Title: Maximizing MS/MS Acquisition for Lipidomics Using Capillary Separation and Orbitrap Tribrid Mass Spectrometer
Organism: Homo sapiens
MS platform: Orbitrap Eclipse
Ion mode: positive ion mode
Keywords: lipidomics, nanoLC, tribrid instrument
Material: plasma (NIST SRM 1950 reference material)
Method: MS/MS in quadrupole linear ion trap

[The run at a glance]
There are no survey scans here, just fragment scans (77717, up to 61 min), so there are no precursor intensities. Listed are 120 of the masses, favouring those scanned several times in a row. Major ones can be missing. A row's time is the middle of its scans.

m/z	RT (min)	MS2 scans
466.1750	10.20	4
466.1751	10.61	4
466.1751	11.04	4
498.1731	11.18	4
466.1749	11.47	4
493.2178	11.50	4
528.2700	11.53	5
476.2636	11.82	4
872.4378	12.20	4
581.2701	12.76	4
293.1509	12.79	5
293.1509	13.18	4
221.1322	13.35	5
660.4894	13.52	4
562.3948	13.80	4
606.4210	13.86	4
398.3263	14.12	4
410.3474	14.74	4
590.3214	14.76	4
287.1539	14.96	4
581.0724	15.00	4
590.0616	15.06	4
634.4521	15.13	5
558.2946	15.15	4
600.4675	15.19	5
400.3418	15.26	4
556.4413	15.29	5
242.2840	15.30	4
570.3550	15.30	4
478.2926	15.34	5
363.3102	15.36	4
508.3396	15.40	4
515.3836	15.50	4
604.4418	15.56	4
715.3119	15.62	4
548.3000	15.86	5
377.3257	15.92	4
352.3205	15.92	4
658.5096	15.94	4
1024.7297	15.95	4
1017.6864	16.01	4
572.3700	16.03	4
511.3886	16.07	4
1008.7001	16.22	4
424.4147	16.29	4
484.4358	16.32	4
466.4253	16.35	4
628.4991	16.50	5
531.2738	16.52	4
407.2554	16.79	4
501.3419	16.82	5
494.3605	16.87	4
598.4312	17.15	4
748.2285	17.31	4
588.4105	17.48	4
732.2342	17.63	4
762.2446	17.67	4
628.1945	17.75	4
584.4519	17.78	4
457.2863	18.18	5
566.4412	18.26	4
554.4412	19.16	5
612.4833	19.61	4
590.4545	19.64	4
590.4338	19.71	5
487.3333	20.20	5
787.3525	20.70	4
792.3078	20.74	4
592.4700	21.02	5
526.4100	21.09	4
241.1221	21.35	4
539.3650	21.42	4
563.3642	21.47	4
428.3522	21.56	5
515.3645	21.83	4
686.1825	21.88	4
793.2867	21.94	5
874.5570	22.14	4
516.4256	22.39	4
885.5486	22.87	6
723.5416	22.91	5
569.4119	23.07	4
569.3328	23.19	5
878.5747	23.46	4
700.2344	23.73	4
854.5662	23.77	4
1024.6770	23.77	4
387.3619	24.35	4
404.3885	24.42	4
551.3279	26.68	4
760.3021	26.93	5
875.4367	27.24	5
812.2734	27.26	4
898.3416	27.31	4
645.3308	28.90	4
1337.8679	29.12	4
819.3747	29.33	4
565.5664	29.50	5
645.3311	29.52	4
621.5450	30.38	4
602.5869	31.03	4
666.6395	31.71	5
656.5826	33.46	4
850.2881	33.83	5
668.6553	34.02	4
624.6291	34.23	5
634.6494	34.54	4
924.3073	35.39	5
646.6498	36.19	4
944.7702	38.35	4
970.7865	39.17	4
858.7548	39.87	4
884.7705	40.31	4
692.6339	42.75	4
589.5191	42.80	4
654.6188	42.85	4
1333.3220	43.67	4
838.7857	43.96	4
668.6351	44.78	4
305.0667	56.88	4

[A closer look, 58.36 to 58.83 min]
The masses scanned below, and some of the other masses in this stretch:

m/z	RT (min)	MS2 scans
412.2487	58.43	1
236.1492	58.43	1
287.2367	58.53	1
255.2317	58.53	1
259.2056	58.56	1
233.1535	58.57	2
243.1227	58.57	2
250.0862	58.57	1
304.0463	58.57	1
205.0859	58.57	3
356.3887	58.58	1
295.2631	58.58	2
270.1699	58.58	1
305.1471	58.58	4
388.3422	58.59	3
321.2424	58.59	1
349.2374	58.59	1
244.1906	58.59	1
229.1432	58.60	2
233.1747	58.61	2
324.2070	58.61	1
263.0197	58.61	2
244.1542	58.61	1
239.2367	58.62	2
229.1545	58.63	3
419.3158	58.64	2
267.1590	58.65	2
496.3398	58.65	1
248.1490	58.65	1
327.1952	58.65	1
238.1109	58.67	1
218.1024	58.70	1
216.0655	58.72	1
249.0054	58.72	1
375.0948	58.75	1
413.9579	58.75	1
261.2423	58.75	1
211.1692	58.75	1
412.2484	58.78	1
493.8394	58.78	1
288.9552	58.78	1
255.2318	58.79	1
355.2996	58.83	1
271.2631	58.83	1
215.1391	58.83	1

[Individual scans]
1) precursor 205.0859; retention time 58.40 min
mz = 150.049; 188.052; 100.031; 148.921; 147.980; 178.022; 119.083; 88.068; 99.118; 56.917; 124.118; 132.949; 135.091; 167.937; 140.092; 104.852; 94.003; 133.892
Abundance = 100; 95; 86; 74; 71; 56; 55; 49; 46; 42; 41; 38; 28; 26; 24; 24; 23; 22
Best ion formula, uncertain: C12H13O3+. Some main peaks are unassigned, so the spectrum may be mixed.

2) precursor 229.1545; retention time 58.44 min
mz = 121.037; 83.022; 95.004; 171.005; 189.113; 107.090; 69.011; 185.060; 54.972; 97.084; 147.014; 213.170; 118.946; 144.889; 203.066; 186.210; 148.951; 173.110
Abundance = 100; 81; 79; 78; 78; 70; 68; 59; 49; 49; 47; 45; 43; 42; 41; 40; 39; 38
Best ion formula, uncertain: C11H21N2O3+. A better scan would help confirm this. Some main peaks are unassigned, so the spectrum may be mixed.

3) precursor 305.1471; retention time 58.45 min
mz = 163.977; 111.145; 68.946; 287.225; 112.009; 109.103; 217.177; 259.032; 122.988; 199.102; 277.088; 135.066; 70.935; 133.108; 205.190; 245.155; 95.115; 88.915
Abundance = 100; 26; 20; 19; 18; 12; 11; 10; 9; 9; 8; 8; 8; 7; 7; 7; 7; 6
Best ion formula, uncertain: C14H22N2NaO4+. A better scan would help confirm this. Some main peaks are unassigned, so the spectrum may be mixed.

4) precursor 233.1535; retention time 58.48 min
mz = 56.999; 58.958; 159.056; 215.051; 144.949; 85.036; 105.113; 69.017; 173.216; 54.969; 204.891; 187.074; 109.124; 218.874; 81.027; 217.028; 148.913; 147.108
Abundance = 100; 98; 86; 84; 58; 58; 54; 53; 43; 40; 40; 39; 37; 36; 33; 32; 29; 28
Best ion formula, uncertain: C15H21O2+. A better scan would help confirm this. Some main peaks are unassigned, so the spectrum may be mixed.

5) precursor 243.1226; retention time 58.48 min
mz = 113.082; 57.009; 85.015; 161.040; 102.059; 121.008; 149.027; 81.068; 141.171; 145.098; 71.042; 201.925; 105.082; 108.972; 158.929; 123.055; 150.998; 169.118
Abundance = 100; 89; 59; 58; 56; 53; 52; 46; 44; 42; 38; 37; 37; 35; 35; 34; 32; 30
Best ion formula, uncertain: C12H19O5+. This ion alone may not settle the call. Some main peaks are unassigned, so the spectrum may be mixed.

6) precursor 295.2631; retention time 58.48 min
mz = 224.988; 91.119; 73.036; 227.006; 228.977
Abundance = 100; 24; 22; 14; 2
Likely siloxane background ion. A better scan would help confirm this.

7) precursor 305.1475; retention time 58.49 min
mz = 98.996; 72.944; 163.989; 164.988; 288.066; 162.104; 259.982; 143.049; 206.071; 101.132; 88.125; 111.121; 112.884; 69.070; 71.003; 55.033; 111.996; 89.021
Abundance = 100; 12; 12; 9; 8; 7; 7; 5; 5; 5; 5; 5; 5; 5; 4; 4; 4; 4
Best ion formula, uncertain: C14H22N2NaO4+. A better scan would help confirm this.
Peak assignments:
69.070: C5H9+
98.996: C4N2Na+
101.132: C7H17+
143.049: C10H7O+

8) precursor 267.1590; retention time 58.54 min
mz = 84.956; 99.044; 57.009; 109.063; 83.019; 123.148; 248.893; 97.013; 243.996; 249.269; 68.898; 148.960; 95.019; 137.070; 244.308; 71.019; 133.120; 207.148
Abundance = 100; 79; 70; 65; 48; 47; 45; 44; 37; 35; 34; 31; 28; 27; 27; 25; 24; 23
Best ion formula, uncertain: C15H23O4+. Some main peaks are unassigned, so the spectrum may be mixed.

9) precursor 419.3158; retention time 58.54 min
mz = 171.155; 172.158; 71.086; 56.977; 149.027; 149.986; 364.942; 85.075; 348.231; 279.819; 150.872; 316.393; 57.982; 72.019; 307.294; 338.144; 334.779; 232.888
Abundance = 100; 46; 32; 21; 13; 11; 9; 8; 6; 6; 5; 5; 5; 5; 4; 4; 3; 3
Best ion formula, uncertain: C26H43O4+. Some main peaks are unassigned, so the spectrum may be mixed.

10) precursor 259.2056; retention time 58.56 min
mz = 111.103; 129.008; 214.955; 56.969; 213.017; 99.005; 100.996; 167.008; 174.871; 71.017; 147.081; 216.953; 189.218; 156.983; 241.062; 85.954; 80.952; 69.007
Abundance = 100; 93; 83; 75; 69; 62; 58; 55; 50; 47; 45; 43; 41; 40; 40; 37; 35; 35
Best ion formula, uncertain: C18H27O+. Some main peaks are unassigned, so the spectrum may be mixed.

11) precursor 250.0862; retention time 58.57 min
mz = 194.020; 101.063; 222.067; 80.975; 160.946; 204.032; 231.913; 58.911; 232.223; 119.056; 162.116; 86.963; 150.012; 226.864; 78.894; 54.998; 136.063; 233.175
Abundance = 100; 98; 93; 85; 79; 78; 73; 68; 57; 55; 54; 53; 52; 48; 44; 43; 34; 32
No confident match or formula.

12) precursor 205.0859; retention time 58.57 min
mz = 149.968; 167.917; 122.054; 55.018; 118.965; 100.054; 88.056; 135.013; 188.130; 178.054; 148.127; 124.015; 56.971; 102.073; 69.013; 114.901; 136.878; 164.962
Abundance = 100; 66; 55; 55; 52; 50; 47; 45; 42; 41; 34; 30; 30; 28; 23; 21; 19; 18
Best ion formula, uncertain: C12H13O3+. Some main peaks are unassigned, so the spectrum may be mixed.

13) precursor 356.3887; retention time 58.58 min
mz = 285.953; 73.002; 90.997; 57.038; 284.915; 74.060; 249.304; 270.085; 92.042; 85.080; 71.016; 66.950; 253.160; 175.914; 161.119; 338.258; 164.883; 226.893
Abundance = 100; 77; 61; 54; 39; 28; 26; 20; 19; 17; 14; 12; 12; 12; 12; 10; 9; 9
Unassigned.

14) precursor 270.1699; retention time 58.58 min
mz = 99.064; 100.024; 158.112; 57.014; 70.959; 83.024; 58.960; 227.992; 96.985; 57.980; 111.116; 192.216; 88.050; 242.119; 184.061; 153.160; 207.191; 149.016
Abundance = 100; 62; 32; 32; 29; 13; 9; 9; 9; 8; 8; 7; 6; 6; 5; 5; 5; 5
Unknown.

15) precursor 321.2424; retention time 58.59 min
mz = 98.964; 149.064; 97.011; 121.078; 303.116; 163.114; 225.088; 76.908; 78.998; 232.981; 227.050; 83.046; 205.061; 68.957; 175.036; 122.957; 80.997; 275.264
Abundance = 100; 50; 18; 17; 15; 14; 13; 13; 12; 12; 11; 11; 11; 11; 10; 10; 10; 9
Best ion formula, uncertain: C20H33O3+. Some main peaks are unassigned, so the spectrum may be mixed.

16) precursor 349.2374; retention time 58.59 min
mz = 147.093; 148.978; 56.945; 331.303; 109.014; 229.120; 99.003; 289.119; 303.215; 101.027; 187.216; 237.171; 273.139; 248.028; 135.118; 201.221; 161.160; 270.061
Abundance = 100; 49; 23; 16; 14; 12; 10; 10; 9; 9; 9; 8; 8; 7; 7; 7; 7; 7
Best ion formula, uncertain: C21H33O4+. Some main peaks are unassigned, so the spectrum may be mixed.

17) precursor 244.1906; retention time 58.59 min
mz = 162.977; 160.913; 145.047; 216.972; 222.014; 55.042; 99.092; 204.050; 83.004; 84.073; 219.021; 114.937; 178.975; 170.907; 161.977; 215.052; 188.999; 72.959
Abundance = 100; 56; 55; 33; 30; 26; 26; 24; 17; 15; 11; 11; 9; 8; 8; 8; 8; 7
Best ion formula, uncertain: C13H26NO3+. Some main peaks are unassigned, so the spectrum may be mixed.

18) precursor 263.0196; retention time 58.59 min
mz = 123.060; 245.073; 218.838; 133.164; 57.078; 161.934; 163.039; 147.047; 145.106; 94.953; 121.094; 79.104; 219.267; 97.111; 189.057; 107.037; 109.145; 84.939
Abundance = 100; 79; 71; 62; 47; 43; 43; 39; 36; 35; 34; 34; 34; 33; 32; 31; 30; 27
Unknown.

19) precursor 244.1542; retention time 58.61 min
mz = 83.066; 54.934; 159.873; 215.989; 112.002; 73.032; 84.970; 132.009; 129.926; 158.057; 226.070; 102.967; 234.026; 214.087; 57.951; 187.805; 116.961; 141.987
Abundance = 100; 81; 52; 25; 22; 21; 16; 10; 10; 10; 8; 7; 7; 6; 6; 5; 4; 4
Best ion formula, uncertain: C12H22NO4+. Some main peaks are unassigned, so the spectrum may be mixed.

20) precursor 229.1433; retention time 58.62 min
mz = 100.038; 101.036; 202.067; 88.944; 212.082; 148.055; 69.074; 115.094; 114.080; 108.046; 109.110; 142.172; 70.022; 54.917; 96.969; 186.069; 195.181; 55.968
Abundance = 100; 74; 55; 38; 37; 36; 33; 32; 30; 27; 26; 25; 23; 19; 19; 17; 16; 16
Best ion formula, uncertain: C12H21O4+. This ion alone may not settle the call. Some main peaks are unassigned, so the spectrum may be mixed.

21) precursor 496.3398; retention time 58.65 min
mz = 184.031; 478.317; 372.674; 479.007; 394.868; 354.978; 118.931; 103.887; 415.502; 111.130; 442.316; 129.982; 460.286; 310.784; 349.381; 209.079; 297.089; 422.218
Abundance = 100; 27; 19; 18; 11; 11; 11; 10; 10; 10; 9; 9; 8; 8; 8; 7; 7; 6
Best ion formula, uncertain: C24H51NO7P+.

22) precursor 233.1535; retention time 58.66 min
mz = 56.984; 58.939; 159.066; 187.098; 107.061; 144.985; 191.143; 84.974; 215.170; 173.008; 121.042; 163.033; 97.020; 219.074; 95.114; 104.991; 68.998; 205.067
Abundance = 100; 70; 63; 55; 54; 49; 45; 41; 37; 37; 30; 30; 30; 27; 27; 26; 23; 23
Mass differences fit C2H2O to 191.143.

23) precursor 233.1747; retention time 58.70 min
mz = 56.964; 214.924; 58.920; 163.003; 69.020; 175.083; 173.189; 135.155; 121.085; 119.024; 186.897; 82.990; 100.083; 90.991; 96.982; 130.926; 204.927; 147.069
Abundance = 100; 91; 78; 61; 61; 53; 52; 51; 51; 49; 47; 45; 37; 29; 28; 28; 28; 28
No annotation.

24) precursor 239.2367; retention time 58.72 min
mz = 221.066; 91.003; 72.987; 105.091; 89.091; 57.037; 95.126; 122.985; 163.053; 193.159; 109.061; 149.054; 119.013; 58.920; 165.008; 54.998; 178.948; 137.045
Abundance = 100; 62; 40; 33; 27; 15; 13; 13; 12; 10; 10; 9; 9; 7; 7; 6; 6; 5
Not annotated.

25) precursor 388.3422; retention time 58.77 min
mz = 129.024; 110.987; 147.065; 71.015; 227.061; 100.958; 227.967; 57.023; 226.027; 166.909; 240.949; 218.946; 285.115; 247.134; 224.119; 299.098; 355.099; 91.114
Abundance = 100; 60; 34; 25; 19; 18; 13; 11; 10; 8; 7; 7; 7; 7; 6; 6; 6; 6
Best ion formula, uncertain: C22H46NO4+. Some main peaks are unassigned, so the spectrum may be mixed.

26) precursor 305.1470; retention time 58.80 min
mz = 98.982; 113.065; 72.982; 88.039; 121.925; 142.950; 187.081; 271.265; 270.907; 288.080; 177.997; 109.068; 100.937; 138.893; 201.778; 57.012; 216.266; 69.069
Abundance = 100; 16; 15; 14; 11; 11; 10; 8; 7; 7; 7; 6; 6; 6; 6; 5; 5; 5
Best ion formula, uncertain: C14H22N2NaO4+. A better scan would help confirm this. Some main peaks are unassigned, so the spectrum may be mixed.

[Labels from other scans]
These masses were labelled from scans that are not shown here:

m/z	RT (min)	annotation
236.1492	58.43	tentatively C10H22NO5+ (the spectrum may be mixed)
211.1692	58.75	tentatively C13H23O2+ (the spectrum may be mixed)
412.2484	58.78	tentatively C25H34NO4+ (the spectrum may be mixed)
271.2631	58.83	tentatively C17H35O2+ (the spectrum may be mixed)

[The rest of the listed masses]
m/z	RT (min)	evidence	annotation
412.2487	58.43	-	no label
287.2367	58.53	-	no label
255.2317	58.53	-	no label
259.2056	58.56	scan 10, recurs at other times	tentatively C18H27O+ (the spectrum may be mixed) (perhaps background, or a peak's tail)
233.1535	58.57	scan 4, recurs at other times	tentatively C15H21O2+ (the spectrum may be mixed) (perhaps background, or a peak's tail)
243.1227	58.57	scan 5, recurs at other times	tentatively C12H19O5+ (the spectrum may be mixed) (perhaps background, or a peak's tail)
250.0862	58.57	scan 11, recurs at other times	no label (perhaps background, or a peak's tail)
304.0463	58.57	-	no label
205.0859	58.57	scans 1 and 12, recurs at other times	tentatively C12H13O3+ (the spectrum may be mixed) (perhaps background, or a peak's tail)
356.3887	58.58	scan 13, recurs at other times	no label (perhaps background, or a peak's tail)
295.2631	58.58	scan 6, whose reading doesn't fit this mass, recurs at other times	no label (perhaps background, or a peak's tail)
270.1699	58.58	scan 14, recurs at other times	no label (perhaps background, or a peak's tail)
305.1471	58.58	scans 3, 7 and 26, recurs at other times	tentatively C14H22N2NaO4+ (the spectrum may be mixed) (perhaps background, or a peak's tail)
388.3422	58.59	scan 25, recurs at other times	tentatively C22H46NO4+ (the spectrum may be mixed) (perhaps background, or a peak's tail)
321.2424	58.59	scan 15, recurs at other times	tentatively C20H33O3+ (the spectrum may be mixed) (perhaps background, or a peak's tail)
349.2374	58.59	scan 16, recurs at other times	tentatively C21H33O4+ (the spectrum may be mixed) (perhaps background, or a peak's tail)
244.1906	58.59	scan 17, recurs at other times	tentatively C13H26NO3+ (the spectrum may be mixed) (perhaps background, or a peak's tail)
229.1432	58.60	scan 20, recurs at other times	tentatively C12H21O4+ (the spectrum may be mixed) (perhaps background, or a peak's tail)
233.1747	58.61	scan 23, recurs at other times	no label (perhaps background, or a peak's tail)
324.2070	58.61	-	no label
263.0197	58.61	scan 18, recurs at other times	no label (perhaps background, or a peak's tail)
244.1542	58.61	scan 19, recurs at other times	tentatively C12H22NO4+ (the spectrum may be mixed) (perhaps background, or a peak's tail)
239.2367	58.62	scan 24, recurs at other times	no label (perhaps background, or a peak's tail)
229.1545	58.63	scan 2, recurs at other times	tentatively C11H21N2O3+ (the spectrum may be mixed) (perhaps background, or a peak's tail)
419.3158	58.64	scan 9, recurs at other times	tentatively C26H43O4+ (the spectrum may be mixed) (perhaps background, or a peak's tail)
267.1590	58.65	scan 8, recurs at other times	tentatively C15H23O4+ (the spectrum may be mixed) (perhaps background, or a peak's tail)
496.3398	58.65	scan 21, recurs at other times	tentatively C24H51NO7P+ (perhaps background, or a peak's tail)
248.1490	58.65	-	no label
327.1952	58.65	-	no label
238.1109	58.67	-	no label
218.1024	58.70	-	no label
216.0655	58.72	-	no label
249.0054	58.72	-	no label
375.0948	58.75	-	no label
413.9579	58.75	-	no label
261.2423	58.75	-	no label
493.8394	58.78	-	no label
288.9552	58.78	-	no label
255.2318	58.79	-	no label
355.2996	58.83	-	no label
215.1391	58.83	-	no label